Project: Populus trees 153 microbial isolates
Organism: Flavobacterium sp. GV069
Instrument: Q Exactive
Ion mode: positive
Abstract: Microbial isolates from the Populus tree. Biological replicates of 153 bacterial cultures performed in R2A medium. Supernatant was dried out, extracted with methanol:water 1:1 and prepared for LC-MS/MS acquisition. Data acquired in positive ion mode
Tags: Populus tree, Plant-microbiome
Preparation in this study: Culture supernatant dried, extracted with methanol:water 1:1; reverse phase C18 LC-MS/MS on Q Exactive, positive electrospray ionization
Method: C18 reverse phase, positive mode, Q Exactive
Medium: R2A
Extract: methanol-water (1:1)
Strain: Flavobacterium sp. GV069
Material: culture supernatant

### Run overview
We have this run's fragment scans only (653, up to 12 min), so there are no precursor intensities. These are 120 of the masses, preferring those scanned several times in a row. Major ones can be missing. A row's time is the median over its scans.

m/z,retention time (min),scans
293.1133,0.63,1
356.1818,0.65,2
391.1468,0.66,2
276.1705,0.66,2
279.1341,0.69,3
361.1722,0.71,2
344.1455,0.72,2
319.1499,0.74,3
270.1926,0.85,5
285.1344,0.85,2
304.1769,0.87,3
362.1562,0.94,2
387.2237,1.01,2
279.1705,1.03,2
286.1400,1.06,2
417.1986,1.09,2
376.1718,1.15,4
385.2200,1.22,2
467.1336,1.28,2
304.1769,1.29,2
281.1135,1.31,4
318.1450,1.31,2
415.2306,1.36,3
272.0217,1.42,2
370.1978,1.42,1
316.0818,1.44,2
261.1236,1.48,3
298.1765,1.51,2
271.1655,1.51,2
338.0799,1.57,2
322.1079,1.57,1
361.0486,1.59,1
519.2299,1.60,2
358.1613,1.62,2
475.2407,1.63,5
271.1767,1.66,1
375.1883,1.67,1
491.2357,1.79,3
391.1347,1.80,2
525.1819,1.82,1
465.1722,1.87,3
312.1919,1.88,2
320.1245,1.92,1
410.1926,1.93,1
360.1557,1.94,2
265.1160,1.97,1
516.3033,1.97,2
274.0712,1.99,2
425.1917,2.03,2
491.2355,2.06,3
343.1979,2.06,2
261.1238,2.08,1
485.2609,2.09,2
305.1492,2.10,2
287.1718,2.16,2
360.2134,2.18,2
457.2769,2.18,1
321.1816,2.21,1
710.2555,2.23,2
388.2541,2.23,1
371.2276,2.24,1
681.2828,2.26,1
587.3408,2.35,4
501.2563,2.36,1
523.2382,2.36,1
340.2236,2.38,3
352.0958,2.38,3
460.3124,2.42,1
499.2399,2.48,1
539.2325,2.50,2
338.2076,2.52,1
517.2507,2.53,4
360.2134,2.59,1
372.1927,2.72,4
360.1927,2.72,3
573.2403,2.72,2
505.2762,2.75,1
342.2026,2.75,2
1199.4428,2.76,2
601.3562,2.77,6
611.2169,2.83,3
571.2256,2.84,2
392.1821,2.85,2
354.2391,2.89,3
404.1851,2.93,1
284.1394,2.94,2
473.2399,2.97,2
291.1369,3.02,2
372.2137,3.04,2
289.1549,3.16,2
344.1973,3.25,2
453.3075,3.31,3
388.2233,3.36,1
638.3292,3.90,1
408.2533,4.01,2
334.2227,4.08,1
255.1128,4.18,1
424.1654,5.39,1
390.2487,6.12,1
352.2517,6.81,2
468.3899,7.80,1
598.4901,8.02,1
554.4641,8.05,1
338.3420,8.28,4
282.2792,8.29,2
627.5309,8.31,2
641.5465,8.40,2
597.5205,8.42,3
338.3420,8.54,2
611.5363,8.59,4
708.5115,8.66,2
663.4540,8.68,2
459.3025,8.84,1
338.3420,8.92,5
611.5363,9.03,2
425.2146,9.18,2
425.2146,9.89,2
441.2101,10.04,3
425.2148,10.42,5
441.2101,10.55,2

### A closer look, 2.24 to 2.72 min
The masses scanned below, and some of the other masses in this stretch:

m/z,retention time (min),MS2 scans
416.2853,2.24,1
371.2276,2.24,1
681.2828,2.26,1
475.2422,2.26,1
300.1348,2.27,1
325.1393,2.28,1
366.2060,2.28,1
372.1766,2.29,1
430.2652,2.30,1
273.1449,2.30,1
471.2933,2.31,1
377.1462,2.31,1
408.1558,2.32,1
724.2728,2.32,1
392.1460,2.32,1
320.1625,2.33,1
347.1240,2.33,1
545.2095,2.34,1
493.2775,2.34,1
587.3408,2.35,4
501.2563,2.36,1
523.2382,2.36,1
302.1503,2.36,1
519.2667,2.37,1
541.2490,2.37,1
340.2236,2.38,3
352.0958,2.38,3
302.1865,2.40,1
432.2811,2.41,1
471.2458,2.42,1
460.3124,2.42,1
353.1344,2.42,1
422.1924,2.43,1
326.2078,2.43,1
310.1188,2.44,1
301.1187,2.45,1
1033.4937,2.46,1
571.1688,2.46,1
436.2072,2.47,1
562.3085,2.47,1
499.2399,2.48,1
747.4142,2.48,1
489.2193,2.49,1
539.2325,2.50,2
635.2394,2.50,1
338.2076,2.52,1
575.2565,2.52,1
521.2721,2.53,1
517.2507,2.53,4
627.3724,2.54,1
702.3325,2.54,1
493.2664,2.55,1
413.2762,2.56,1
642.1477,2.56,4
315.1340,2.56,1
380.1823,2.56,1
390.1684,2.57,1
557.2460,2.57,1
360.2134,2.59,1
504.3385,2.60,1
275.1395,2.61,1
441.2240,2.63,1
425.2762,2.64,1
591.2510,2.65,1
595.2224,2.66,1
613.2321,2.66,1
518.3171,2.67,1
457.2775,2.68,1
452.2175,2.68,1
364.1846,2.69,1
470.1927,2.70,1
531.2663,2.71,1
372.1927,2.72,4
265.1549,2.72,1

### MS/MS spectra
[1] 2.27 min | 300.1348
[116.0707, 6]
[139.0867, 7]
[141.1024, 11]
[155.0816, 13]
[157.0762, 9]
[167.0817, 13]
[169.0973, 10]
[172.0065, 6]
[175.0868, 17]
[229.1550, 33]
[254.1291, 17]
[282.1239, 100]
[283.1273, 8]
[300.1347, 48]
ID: Ion C16H18N3O3+, likely [M+H]+ of C16H17N3O3; structure open. (p = 0.95).
Ranked candidates for C16H17N3O3 [M+H]+: O=C1C2CC3(O)c4ccccc4NC3N2C(=O)C2CCCN12, p=0.45; O=C1NC(CC23OC2Nc2ccccc23)C(=O)N2CCCC12 (in silico), p=0.03; something else, p=0.52
Annotated peaks: 116.0707 C5H10NO2+; 139.0867 C7H11N2O+; 141.1024 C7H13N2O+; 155.0816 C7H11N2O2+; 157.0762 C10H9N2+; 167.0817 C8H11N2O2+; 169.0973 C8H13N2O2+; 175.0868 C10H11N2O+; 254.1291 C15H16N3O+ loss of CH2O2; 282.1239 C16H16N3O2+ loss of H2O; 300.1347 C16H18N3O3+ (precursor)

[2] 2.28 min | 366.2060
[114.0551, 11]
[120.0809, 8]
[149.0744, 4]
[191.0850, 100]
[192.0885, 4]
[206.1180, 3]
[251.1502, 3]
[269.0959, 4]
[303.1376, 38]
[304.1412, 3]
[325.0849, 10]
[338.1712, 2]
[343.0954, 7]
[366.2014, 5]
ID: Small ions: 120.0809 C8H10N+, 114.0551 C5H8NO2+. Tentative formulas, best first: C15H32N3O5S+ 0.24. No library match.

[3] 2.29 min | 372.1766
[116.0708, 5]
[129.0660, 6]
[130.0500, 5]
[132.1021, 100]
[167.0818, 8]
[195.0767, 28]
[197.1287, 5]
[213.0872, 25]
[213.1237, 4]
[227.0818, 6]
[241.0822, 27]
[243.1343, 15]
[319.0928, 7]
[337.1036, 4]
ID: Ion C16H26N3O7+, likely [M+H]+ of C16H25N3O7; structure open. (p = 0.72).
Ranked candidates: Glu-Glu-Ile, CCC(C)C(NC(=O)C(CCC(=O)O)NC(=O)C(N)CCC(=O)O)C(=O)O as [M+H-H2O]+, p=0.05; Glu-Glu-Leu, CC(C)CC(NC(=O)C(CCC(=O)O)NC(=O)C(N)CCC(=O)O)C(=O)O as [M+H-H2O]+, p=0.04; CCC(C)C(NC(=O)C(CCC(=O)O)NC(=O)C1CCC(=O)N1)C(=O)O as [M+H]+ (in silico), p=0.04; something else, p=0.87
Annotated peaks: 116.0708 C5H10NO2+; 129.0660 C5H9N2O2+; 130.0500 C5H8NO3+; 132.1021 C6H14NO2+; 167.0818 C8H11N2O2+; 195.0767 C9H11N2O3+; 197.1287 C10H17N2O2+; 213.0872 C9H13N2O4+; 213.1237 C10H17N2O3+; 227.0818 C13H11N2O2+; 241.0822 C10H13N2O5+; 243.1343 C11H19N2O4+

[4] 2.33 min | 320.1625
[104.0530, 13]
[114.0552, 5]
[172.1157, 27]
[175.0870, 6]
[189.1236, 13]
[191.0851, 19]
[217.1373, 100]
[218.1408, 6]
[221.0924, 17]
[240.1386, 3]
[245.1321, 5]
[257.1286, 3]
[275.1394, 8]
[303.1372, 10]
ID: Ion C13H26N3O4S+, likely [M+H]+ of C13H25N3O4S; structure open. (p = 0.94). Likely class: Carboxylic acids and derivatives.
Ranked candidates for C13H25N3O4S [M+H]+: Met-Leu-Gly, CSCCC(N)C(=O)NC(CC(C)C)C(=O)NCC(=O)O, p=0.11; Met-Ile-Gly, CCC(C)C(NC(=O)C(N)CCSC)C(=O)NCC(=O)O, p=0.08; something else, p=0.81
Annotated peaks: 104.0530 C4H10NS+; 114.0552 C5H8NO2+; 172.1157 C9H18NS+; 175.0870 C10H11N2O+; 189.1236 C8H17N2O3+; 191.0851 C7H15N2O2S+; 217.1373 C10H21N2OS+; 245.1321 C11H21N2O2S+ loss of C2H5NO2; 303.1372 C13H23N2O4S+ loss of NH3

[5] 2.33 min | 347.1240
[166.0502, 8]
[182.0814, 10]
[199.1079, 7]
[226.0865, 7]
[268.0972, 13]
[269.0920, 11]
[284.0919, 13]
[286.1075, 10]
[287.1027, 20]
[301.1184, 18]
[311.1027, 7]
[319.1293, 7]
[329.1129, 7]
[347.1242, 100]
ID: Ion C17H19N2O6+, likely [M+H]+ of C17H18N2O6; structure open. (p = 0.77).
Annotated peaks: 166.0502 C8H8NO3+; 182.0814 C9H12NO3+; 199.1079 C9H15N2O3+; 226.0865 C14H12NO2+; 268.0972 C16H14NO3+ loss of CH5NO3; 269.0920 C15H13N2O3+ loss of C2H6O3; 284.0919 C16H14NO4+ loss of CH5NO2; 286.1075 C16H16NO4+ loss of CH3NO2; 287.1027 C15H15N2O4+ loss of C2H4O2; 301.1184 C16H17N2O4+ loss of CH2O2; 311.1027 C17H15N2O4+ loss of 2 H2O; 319.1293 C16H19N2O5+ loss of CO; 329.1129 C17H17N2O5+ loss of H2O; 347.1242 C17H19N2O6+ (precursor)

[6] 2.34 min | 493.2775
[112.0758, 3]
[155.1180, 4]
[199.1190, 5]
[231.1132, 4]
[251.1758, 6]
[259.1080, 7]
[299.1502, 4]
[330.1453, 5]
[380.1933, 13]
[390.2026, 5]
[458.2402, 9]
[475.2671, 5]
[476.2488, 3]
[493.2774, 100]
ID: Ion C23H37N6O6+, likely [M+H]+ of C23H36N6O6; structure open. (p = 0.90).
Annotated peaks: 112.0758 C6H10NO+; 155.1180 C8H15N2O+; 199.1190 C8H15N4O2+; 231.1132 C13H15N2O2+; 251.1758 C14H23N2O2+; 259.1080 C14H15N2O3+; 330.1453 C17H20N3O4+; 380.1933 C17H26N5O5+; 390.2026 C20H28N3O5+; 458.2402 C23H32N5O5+ loss of H2O + NH3; 475.2671 C23H35N6O5+ loss of H2O; 493.2774 C23H37N6O6+ (precursor)

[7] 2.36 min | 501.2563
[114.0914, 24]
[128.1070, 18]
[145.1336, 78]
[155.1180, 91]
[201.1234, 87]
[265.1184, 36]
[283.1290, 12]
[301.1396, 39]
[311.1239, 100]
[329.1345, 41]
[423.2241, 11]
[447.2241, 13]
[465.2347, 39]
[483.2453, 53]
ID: Ion C22H37N4O9+, likely [M+H]+ of C22H36N4O9; structure open. (p = 0.95). Likely class: Carboxylic acids and derivatives.
Annotated peaks: 114.0914 C6H12NO+; 128.1070 C7H14NO+; 145.1336 C7H17N2O+; 155.1180 C8H15N2O+; 201.1234 C9H17N2O3+; 265.1184 C13H17N2O4+; 283.1290 C13H19N2O5+; 301.1396 C13H21N2O6+; 311.1239 C14H19N2O6+; 329.1345 C14H21N2O7+; 423.2241 C20H31N4O6+ loss of C2H6O3; 447.2241 C22H31N4O6+ loss of 3 H2O; 465.2347 C22H33N4O7+ loss of 2 H2O; 483.2453 C22H35N4O8+ loss of H2O

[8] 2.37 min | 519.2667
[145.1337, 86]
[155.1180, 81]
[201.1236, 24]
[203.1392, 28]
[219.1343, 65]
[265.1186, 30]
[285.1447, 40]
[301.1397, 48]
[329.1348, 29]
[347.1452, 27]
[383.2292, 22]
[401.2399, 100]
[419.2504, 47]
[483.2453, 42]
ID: Ion C22H39N4O10+, likely [M+H]+ of C22H38N4O10; structure open. (p = 0.98). Likely class: Fatty Acyls.
Annotated peaks: 145.1337 C7H17N2O+; 155.1180 C8H15N2O+; 201.1236 C9H17N2O3+; 203.1392 C9H19N2O3+; 219.1343 C9H19N2O4+; 265.1186 C13H17N2O4+; 285.1447 C13H21N2O5+; 301.1397 C13H21N2O6+; 329.1348 C14H21N2O7+; 347.1452 C14H23N2O8+; 383.2292 C18H31N4O5+; 401.2399 C18H33N4O6+; 419.2504 C18H35N4O7+; 483.2453 C22H35N4O8+ loss of 2 H2O

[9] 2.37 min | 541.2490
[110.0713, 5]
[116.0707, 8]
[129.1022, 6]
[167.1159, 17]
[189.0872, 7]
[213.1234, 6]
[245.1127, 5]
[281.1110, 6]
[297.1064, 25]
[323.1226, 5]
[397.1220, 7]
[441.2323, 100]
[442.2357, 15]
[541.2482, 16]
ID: Appears at about the same time as scan 8, and the two masses fit one molecule, C22H38N4O10, as [M+H]+ there and [M+Na]+ here. So this ion is probably C22H38N4NaO10+.
Annotated peaks: 110.0713 C5H8N3+; 116.0707 C5H10NO2+; 129.1022 C6H13N2O+; 167.1159 C7H16N2NaO+; 189.0872 C7H13N2O4+; 213.1234 C10H17N2O3+; 245.1127 C10H17N2O5+; 281.1110 C11H18N2NaO5+; 297.1064 C11H18N2NaO6+; 323.1226 C13H20N2NaO6+; 397.1220 C15H22N2NaO9+; 441.2323 C18H34N4NaO7+; 541.2482 C22H38N4NaO10+ (precursor)

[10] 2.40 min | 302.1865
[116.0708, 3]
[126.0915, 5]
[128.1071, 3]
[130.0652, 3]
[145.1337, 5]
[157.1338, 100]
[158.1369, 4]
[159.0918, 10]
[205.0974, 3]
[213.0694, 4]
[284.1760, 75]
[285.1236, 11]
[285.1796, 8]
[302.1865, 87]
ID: Best ion formula, uncertain: C17H24N3O2+. (p = 0.79).
Annotated peaks: 126.0915 C7H12NO+; 145.1337 C7H17N2O+; 157.1338 C8H17N2O+; 159.0918 C10H11N2+; 284.1760 C17H22N3O+ loss of H2O; 302.1865 C17H24N3O2+ (precursor)

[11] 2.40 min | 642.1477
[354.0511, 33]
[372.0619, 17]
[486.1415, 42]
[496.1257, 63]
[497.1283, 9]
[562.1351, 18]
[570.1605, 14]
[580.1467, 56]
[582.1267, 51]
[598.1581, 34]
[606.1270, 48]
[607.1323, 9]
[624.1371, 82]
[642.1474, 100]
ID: Level 4: C28H23F3N7O6P | [M+H]+.
Annotated peaks: 580.1467 C27H22F3N7O3P+ loss of CH2O3; 582.1267 C26H20F3N7O4P+ loss of C2H4O2; 598.1581 C27H24F3N7O4P+ loss of CO2; 606.1270 C28H20F3N7O4P+ loss of 2 H2O; 624.1371 C28H22F3N7O5P+ loss of H2O; 642.1474 C28H24F3N7O6P+ (precursor)

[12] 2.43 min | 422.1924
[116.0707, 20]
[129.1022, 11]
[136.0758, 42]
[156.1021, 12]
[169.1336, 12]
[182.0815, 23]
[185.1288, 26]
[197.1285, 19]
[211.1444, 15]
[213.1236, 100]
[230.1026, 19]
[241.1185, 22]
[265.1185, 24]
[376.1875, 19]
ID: Composition C20H28N3O7+; not identified further. (p = 1.00).
Annotated peaks: 116.0707 C5H10NO2+; 129.1022 C6H13N2O+; 136.0758 C8H10NO+; 156.1021 C8H14NO2+; 169.1336 C9H17N2O+; 182.0815 C9H12NO3+; 185.1288 C9H17N2O2+; 197.1285 C10H17N2O2+; 211.1444 C11H19N2O2+; 213.1236 C10H17N2O3+; 230.1026 C10H16NO5+; 241.1185 C11H17N2O4+; 265.1185 C13H17N2O4+; 376.1875 C19H26N3O5+ loss of CH2O2

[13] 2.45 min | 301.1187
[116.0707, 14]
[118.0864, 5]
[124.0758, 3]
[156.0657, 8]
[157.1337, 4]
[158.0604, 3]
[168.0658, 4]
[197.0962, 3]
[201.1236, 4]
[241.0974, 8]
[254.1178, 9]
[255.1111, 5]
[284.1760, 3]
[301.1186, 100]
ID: Composition C16H17N2O4+; not identified further. (p = 0.98).
Annotated peaks: 116.0707 C5H10NO2+; 124.0758 C7H10NO+; 156.0657 C7H10NO3+; 158.0604 C10H8NO+; 168.0658 C8H10NO3+; 197.0962 C14H13O+; 241.0974 C14H13N2O2+ loss of C2H4O2; 301.1186 C16H17N2O4+ (precursor)

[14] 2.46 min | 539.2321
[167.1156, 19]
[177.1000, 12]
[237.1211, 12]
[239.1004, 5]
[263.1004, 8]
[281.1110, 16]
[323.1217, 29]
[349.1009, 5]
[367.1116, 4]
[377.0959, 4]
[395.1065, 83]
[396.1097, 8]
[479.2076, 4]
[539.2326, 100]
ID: Ion C22H36N4NaO10+, likely [M+Na]+ of C22H36N4O10; structure open. (p = 0.95).
Ranked candidates for C22H36N4O10 [M+Na]+: CC(=O)NCCCCCNC(=O)C(O)(CC(=O)O)CC(=O)NCCCCCN(O)C(=O)C=CC(=O)O (in silico), p=0.12; something else, p=0.88
Annotated peaks: 167.1156 C7H16N2NaO+; 177.1000 C8H14N2NaO+; 237.1211 C10H18N2NaO3+; 239.1004 C9H16N2NaO4+; 263.1004 C11H16N2NaO4+; 281.1110 C11H18N2NaO5+; 323.1217 C13H20N2NaO6+; 349.1009 C14H18N2NaO7+; 367.1116 C14H20N2NaO8+; 377.0959 C15H18N2NaO8+; 395.1065 C15H20N2NaO9+; 539.2326 C22H36N4NaO10+ (precursor)

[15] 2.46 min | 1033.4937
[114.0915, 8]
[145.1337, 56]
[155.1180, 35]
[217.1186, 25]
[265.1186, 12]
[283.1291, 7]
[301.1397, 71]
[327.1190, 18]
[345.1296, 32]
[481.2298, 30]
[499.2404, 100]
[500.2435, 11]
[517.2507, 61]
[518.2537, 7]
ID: Appears at about the same time as scan 14, and the two masses fit one molecule, C22H36N4O10, as [M+Na]+ there and [2M+H]+ here. The ion is then C44H73N8O20+.
Annotated peaks: 114.0915 C6H12NO+; 145.1337 C7H17N2O+; 155.1180 C8H15N2O+; 217.1186 C9H17N2O4+; 265.1186 C13H17N2O4+; 283.1291 C13H19N2O5+; 301.1397 C13H21N2O6+; 327.1190 C14H19N2O7+; 345.1296 C14H21N2O8+

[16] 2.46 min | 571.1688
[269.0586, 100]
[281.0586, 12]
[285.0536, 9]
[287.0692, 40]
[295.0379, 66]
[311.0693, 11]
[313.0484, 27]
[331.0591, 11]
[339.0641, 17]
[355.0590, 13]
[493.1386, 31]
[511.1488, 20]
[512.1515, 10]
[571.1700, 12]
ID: Best formula C24H23FN8O8 as [M+H]+; not identified further.
Annotated peaks: 313.0484 C13H6FN6O3+; 331.0591 C13H8FN6O4+; 339.0641 C15H8FN6O3+; 355.0590 C15H8FN6O4+; 493.1386 C22H18FN8O5+ loss of C2H6O3; 511.1488 C22H20FN8O6+ loss of C2H4O2; 571.1700 C24H24FN8O8+ (precursor)

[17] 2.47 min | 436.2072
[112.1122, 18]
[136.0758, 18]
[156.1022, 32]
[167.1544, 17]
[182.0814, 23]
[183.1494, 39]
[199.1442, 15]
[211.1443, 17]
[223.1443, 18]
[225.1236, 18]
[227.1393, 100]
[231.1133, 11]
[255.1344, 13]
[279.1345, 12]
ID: Ion C21H30N3O7+, likely [M+H]+ of C21H29N3O7; structure open. (p = 0.96).
Annotated peaks: 112.1122 C7H14N+; 136.0758 C8H10NO+; 156.1022 C8H14NO2+; 167.1544 C10H19N2+; 182.0814 C9H12NO3+; 183.1494 C10H19N2O+; 199.1442 C10H19N2O2+; 211.1443 C11H19N2O2+; 223.1443 C12H19N2O2+; 225.1236 C11H17N2O3+; 227.1393 C11H19N2O3+; 231.1133 C13H15N2O2+; 255.1344 C12H19N2O4+; 279.1345 C14H19N2O4+

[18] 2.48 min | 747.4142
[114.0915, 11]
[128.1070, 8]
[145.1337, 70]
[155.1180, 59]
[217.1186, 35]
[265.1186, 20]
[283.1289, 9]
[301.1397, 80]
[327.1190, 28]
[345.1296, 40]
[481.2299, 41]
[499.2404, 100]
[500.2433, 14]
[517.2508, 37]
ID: Best ion formula, uncertain: C33H59N6O13+. This ion alone may not settle the call. (p = 0.73).
Annotated peaks: 114.0915 C6H12NO+; 128.1070 C7H14NO+; 145.1337 C7H17N2O+; 155.1180 C8H15N2O+; 217.1186 C9H17N2O4+; 265.1186 C13H17N2O4+; 283.1289 C13H19N2O5+; 301.1397 C13H21N2O6+; 327.1190 C14H19N2O7+; 345.1296 C14H21N2O8+; 517.2508 C22H37N4O10+

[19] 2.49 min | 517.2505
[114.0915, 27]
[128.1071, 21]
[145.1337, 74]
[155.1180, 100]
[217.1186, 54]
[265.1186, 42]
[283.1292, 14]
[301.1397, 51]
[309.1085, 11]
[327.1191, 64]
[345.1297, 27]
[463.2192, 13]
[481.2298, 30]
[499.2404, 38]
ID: Elutes with scan 14, and the two masses fit one molecule, C22H36N4O10, as [M+Na]+ there and [M+H]+ here. The ion is then C22H37N4O10+.
Ranked candidates for C22H36N4O10 [M+H]+: CC(=O)NCCCCCNC(=O)C(O)(CC(=O)O)CC(=O)NCCCCCN(O)C(=O)C=CC(=O)O (in silico), p=0.14; something else, p=0.86
Annotated peaks: 114.0915 C6H12NO+; 128.1071 C7H14NO+; 145.1337 C7H17N2O+; 155.1180 C8H15N2O+; 217.1186 C9H17N2O4+; 265.1186 C13H17N2O4+; 283.1292 C13H19N2O5+; 301.1397 C13H21N2O6+; 309.1085 C14H17N2O6+; 327.1191 C14H19N2O7+; 345.1297 C14H21N2O8+; 463.2192 C22H31N4O7+ loss of 3 H2O; 481.2298 C22H33N4O8+ loss of 2 H2O; 499.2404 C22H35N4O9+ loss of H2O

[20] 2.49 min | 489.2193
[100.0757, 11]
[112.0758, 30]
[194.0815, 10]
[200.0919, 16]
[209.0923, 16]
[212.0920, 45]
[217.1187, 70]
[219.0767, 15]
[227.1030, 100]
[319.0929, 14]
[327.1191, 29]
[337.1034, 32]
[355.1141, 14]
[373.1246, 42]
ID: Small ions: 112.0758 C6H10NO+, 100.0757 C5H10NO+. No confident formula. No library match.

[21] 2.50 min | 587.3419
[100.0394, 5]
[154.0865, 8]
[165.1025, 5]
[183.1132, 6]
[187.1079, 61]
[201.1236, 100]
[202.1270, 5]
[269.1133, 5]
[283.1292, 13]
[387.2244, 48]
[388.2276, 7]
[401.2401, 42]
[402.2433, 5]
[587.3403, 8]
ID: [M+H]+ of desmethylenylnocardamine (C26H46N6O9); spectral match. O=C1CCC(=O)N(O)CCCCCNC(=O)CCC(=O)N(O)CCCCNC(=O)CCC(=O)N(O)CCCCCN1. Belongs to Phenylpropanoids and polyketides / Macrolactams.
Annotated peaks: 100.0394 C4H6NO2+; 154.0865 C8H12NO2+; 165.1025 C9H13N2O+; 183.1132 C9H15N2O2+; 187.1079 C8H15N2O3+; 201.1236 C9H17N2O3+; 269.1133 C12H17N2O5+; 283.1292 C13H19N2O5+; 387.2244 C17H31N4O6+; 401.2401 C18H33N4O6+; 587.3403 C26H47N6O9+ (precursor)

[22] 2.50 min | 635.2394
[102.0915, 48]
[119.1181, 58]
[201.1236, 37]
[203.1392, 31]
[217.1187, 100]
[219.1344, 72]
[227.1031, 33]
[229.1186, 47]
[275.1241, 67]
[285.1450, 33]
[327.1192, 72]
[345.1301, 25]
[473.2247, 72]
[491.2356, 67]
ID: Precursor ion composition C23H38F3N4O13+; no structure assigned.
Annotated peaks: 102.0915 C5H12NO+; 119.1181 C5H15N2O+; 201.1236 C9H17N2O3+; 203.1392 C9H19N2O3+; 217.1187 C9H17N2O4+; 219.1344 C9H19N2O4+; 229.1186 C10H17N2O4+

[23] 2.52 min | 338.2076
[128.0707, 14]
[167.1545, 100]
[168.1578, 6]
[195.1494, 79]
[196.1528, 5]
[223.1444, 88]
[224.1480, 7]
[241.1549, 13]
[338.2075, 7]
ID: Ion C17H28N3O4+, likely [M+H]+ of C17H27N3O4; structure open. (p = 0.89). Likely class: Carboxylic acids and derivatives.
Annotated peaks: 128.0707 C6H10NO2+; 167.1545 C10H19N2+; 195.1494 C11H19N2O+; 223.1444 C12H19N2O2+; 241.1549 C12H21N2O3+ loss of C5H7NO; 338.2075 C17H28N3O4+ (precursor)

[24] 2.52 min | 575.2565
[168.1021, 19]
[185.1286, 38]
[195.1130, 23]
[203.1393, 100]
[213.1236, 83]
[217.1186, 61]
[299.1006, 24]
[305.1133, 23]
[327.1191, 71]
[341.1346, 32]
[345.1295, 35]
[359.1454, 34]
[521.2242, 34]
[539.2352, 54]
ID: Mass differences fit 2 H2O to 539.2352, 3 H2O to 521.2242. Small ions: 168.1021 C9H14NO2+. Tentative formulas, best first: C24H39N4O12+ 0.36. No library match.

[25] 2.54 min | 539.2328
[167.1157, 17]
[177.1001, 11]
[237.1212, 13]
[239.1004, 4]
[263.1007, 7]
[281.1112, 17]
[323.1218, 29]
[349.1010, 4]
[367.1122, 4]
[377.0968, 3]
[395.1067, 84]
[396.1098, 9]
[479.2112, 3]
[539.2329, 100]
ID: Ion C22H36N4NaO10+, likely [M+Na]+ of C22H36N4O10; structure open. (p = 0.95).
Ranked candidates for C22H36N4O10 [M+Na]+: CC(=O)NCCCCCNC(=O)C(O)(CC(=O)O)CC(=O)NCCCCCN(O)C(=O)C=CC(=O)O (in silico), p=0.12; something else, p=0.88
Annotated peaks: 167.1157 C7H16N2NaO+; 177.1001 C8H14N2NaO+; 237.1212 C10H18N2NaO3+; 239.1004 C9H16N2NaO4+; 263.1007 C11H16N2NaO4+; 281.1112 C11H18N2NaO5+; 323.1218 C13H20N2NaO6+; 349.1010 C14H18N2NaO7+; 367.1122 C14H20N2NaO8+; 395.1067 C15H20N2NaO9+; 539.2329 C22H36N4NaO10+ (precursor)

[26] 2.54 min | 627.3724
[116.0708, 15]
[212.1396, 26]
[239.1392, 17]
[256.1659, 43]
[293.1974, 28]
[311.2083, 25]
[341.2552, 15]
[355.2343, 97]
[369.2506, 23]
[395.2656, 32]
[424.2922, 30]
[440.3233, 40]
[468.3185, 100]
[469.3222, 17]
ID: Mass differences fit C8H13NO5 to 424.2922. Small ions: 116.0708 C5H10NO2+. No confident formula. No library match.

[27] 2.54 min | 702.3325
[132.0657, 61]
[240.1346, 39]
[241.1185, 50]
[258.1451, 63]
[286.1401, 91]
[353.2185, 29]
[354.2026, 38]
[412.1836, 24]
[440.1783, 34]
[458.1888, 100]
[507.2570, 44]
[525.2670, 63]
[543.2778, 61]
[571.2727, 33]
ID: Ion C29H48N7O13+, likely [M+H]+ of C29H47N7O13; structure open. (p = 0.82).
Annotated peaks: 132.0657 C5H10NO3+; 240.1346 C11H18N3O3+; 241.1185 C11H17N2O4+; 258.1451 C11H20N3O4+; 286.1401 C12H20N3O5+; 353.2185 C17H29N4O4+; 354.2026 C17H28N3O5+; 412.1836 C17H26N5O7+; 440.1783 C18H26N5O8+; 458.1888 C18H28N5O9+; 507.2570 C23H35N6O7+; 571.2727 C24H39N6O10+

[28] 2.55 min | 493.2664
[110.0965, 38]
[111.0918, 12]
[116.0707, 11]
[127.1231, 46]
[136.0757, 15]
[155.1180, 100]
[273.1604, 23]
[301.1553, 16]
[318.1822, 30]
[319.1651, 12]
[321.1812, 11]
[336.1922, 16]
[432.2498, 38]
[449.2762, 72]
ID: Mass differences fit CO2 to 449.2762. Small ions: 155.1180 C8H15N2O+, 136.0757 C8H10NO+, 127.1231 C7H15N2+, 116.0707 C5H10NO2+, 111.0918 C6H11N2+, 110.0965 C7H12N+. Tentative formulas, best first: C24H37N4O7+ 0.13. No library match.

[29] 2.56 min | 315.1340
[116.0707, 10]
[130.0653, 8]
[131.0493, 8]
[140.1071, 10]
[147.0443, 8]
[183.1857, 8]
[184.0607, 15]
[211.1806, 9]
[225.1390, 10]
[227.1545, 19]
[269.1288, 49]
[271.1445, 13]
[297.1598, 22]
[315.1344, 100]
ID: Ion C17H19N2O4+, likely [M+H]+ of C17H18N2O4; structure open. (p = 0.83).
Annotated peaks: 116.0707 C5H10NO2+; 130.0653 C9H8N+; 131.0493 C9H7O+; 140.1071 C8H14NO+; 147.0443 C9H7O2+; 184.0607 C8H10NO4+; 225.1390 C15H17N2+ loss of C2H2O4; 227.1545 C15H19N2+ loss of C2O4; 269.1288 C16H17N2O2+ loss of CH2O2; 271.1445 C16H19N2O2+ loss of CO2; 315.1344 C17H19N2O4+ (precursor)

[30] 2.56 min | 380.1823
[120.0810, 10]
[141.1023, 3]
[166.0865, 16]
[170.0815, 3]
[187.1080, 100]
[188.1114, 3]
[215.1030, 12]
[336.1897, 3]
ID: Tentatively Asp-Val-Phe, CC(C)C(NC(=O)C(N)CC(=O)O)C(=O)NC(Cc1ccccc1)C(=O)O or a related isomer (C18H25N3O6, [M+H]+). (p = 0.55).
Annotated peaks: 120.0810 C8H10N+; 166.0865 C9H12NO2+; 187.1080 C8H15N2O3+; 215.1030 C9H15N2O4+

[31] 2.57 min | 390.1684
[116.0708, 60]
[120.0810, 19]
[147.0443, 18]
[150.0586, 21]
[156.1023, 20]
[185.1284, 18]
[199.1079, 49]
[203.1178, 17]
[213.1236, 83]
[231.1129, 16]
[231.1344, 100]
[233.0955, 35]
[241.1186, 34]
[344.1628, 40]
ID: Mass differences fit CH2O2 to 344.1628. Small ions: 156.1023 C8H14NO2+, 120.0810 C8H10N+, 116.0708 C5H10NO2+. Commonly read as 120.0810 (phenylalanine immonium), though other structures fit. Tentative formulas, best first: C16H28N3O6S+ 0.23. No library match.

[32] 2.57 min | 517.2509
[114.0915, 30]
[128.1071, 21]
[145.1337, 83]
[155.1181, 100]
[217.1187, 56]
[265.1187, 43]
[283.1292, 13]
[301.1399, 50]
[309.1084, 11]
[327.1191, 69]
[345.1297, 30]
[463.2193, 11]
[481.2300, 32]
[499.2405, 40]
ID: Appears at about the same time as scan 14, and together they fit one molecule, C22H36N4O10, as [M+Na]+ there and [M+H]+ here. That would make the ion C22H37N4O10+.
Ranked candidates for C22H36N4O10 [M+H]+: CC(=O)NCCCCCNC(=O)C(O)(CC(=O)O)CC(=O)NCCCCCN(O)C(=O)C=CC(=O)O (in silico), p=0.14; something else, p=0.86
Annotated peaks: 114.0915 C6H12NO+; 128.1071 C7H14NO+; 145.1337 C7H17N2O+; 155.1181 C8H15N2O+; 217.1187 C9H17N2O4+; 265.1187 C13H17N2O4+; 283.1292 C13H19N2O5+; 301.1399 C13H21N2O6+; 309.1084 C14H17N2O6+; 327.1191 C14H19N2O7+; 345.1297 C14H21N2O8+; 463.2193 C22H31N4O7+ loss of 3 H2O; 481.2300 C22H33N4O8+ loss of 2 H2O; 499.2405 C22H35N4O9+ loss of H2O

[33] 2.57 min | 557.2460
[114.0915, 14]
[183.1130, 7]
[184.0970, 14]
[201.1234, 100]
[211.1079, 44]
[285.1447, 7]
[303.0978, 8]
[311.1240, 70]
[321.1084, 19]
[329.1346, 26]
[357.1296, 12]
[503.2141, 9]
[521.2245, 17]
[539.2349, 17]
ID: Mass differences fit H2O to 539.2349, 2 H2O to 521.2245. Tentative formulas, best first: C24H37N4O11+ 0.68. If right, neutral C24H36N4O11, [M+H]+. Under C24H37N4O11+: peaks explained: 539.2349 C24H35N4O10+, 521.2245 C24H33N4O9+, 503.2141 C24H31N4O8+, 357.1296 C15H21N2O8+, 329.1346 C14H21N2O7+, 321.1084 C15H17N2O6+, 311.1240 C14H19N2O6+, 303.0978 C15H15N2O5+, 285.1447 C13H21N2O5+, 211.1079 C10H15N2O3+, 201.1234 C9H17N2O3+, 184.0970 C9H14NO3+, 183.1130 C9H15N2O2+, 114.0915 C6H12NO+. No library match.

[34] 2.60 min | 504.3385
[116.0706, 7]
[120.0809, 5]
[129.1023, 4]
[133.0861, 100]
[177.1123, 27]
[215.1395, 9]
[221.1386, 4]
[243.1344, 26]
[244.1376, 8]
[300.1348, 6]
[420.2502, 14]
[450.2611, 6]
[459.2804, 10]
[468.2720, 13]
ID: Ion C22H50NO11+, likely [M+NH4]+ of C22H46O11; structure open. (p = 0.79).
Ranked candidates for C22H46O11 [M+NH4]+: CCOCCOCCOCCOCCOCCOCCOCCOCCOCCOCCO, p=0.22; something else, p=0.78
Annotated peaks: 133.0861 C6H13O3+; 177.1123 C8H17O4+; 221.1386 C10H21O5+; 459.2804 C20H43O11+ loss of C2H7N

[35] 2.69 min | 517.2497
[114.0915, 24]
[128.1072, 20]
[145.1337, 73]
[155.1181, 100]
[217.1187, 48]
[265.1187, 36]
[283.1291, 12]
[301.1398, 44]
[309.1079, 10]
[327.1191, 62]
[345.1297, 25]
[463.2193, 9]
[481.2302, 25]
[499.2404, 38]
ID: This mass peaks at the same time as that of scan 14, and the two masses fit one molecule, C22H36N4O10, as [M+Na]+ there and [M+H]+ here. That would make the ion C22H37N4O10+.
Ranked candidates for C22H36N4O10 [M+H]+: CC(=O)NCCCCCNC(=O)C(O)(CC(=O)O)CC(=O)NCCCCCN(O)C(=O)C=CC(=O)O (in silico), p=0.14; something else, p=0.86
Annotated peaks: 114.0915 C6H12NO+; 128.1072 C7H14NO+; 145.1337 C7H17N2O+; 155.1181 C8H15N2O+; 217.1187 C9H17N2O4+; 265.1187 C13H17N2O4+; 283.1291 C13H19N2O5+; 301.1398 C13H21N2O6+; 309.1079 C14H17N2O6+; 327.1191 C14H19N2O7+; 345.1297 C14H21N2O8+; 463.2193 C22H31N4O7+ loss of 3 H2O; 481.2302 C22H33N4O8+ loss of 2 H2O; 499.2404 C22H35N4O9+ loss of H2O

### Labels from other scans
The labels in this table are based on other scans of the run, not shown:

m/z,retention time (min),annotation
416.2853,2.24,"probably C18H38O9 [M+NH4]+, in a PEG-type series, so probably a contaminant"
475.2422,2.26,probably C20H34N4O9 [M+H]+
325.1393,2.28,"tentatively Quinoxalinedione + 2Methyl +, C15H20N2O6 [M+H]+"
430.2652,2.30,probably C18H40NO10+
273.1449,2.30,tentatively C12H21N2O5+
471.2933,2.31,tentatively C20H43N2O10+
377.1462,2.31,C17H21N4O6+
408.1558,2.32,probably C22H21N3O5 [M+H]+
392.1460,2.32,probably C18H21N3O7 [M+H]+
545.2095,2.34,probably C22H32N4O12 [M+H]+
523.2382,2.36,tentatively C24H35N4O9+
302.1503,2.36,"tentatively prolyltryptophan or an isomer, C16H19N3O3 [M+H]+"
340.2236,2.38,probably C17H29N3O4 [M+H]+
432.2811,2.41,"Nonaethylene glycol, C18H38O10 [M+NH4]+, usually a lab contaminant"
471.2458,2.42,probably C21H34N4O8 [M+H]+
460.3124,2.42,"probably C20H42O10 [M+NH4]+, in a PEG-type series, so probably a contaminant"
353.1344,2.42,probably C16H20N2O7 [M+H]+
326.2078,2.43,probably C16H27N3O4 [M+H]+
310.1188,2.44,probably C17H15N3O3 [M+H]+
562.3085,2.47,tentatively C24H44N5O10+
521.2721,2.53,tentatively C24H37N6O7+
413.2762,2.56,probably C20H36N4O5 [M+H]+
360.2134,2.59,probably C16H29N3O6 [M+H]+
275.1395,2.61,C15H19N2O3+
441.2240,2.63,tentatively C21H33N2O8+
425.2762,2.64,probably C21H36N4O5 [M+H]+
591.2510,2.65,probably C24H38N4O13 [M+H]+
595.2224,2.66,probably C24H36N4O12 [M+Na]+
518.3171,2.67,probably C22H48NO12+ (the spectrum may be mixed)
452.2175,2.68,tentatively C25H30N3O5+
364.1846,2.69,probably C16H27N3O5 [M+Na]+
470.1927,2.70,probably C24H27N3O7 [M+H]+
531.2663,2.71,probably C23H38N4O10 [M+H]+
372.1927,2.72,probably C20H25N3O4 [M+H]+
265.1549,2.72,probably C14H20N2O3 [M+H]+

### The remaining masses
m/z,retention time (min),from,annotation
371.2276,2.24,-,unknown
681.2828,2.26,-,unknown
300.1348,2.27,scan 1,probably C16H17N3O3 [M+H]+
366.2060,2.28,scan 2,unknown
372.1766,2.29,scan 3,probably C16H25N3O7 [M+H]+
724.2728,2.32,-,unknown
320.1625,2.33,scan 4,probably C13H25N3O4S [M+H]+
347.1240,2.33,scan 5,probably C17H18N2O6 [M+H]+
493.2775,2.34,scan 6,probably C23H36N6O6 [M+H]+
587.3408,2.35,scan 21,"putatively desmethylenylnocardamine, C26H46N6O9 [M+H]+"
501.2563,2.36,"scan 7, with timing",probably [M+H-H2O]+ of the molecule that gives 519.2667 (C22H38N4O10)
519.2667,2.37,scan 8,probably C22H38N4O10 [M+H]+
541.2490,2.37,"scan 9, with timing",probably [M+Na]+ of the molecule that gives 519.2667 (C22H38N4O10)
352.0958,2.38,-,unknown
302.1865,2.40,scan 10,tentatively C17H24N3O2+
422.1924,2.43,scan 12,C20H28N3O7+
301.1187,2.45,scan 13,C16H17N2O4+
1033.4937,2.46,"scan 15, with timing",probably [2M+H]+ of the molecule that gives 517.2507 (C22H36N4O10)
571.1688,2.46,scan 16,probably C24H23FN8O8 [M+H]+
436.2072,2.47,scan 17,probably C21H29N3O7 [M+H]+
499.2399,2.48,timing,probably [M+H-H2O]+ of the molecule that gives 517.2507 (C22H36N4O10)
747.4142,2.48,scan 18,tentatively C33H59N6O13+
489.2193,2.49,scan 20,unknown
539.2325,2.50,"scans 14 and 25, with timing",probably [M+Na]+ of the molecule that gives 517.2507 (C22H36N4O10)
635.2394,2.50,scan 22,C23H38F3N4O13+
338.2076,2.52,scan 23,probably C17H27N3O4 [M+H]+
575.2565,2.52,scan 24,unknown
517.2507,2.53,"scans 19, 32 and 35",probably C22H36N4O10 [M+H]+
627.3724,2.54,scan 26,unknown
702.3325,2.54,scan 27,probably C29H47N7O13 [M+H]+
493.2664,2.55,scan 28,unknown
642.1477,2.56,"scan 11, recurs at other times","probably C28H23F3N7O6P [M+H]+ (perhaps background, or a peak's tail)"
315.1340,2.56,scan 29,probably C17H18N2O4 [M+H]+
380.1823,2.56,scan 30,"tentatively Asp-Val-Phe or an isomer, C18H25N3O6 [M+H]+"
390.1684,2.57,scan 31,unknown
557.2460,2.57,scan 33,unknown
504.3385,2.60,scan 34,"probably C22H46O11 [M+NH4]+, in a PEG-type series, so probably a contaminant"
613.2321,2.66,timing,probably [M+Na]+ of the molecule that gives 591.2510 (C24H38N4O13)
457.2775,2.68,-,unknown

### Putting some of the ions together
- At 2.37 min, 3 masses probably come from one molecule, C22H38N4O10: 519.2667 [M+H]+, 541.2490 [M+Na]+ and 501.2563 [M+H-H2O]+.
- At 2.53 min, 4 masses probably come from one molecule, C22H36N4O10: 517.2507 [M+H]+, 539.2325 [M+Na]+, 499.2399 [M+H-H2O]+ and 1033.4937 [2M+H]+.
- At 2.65 min, 2 masses probably come from one molecule, C24H38N4O13: 591.2510 [M+H]+ and 613.2321 [M+Na]+.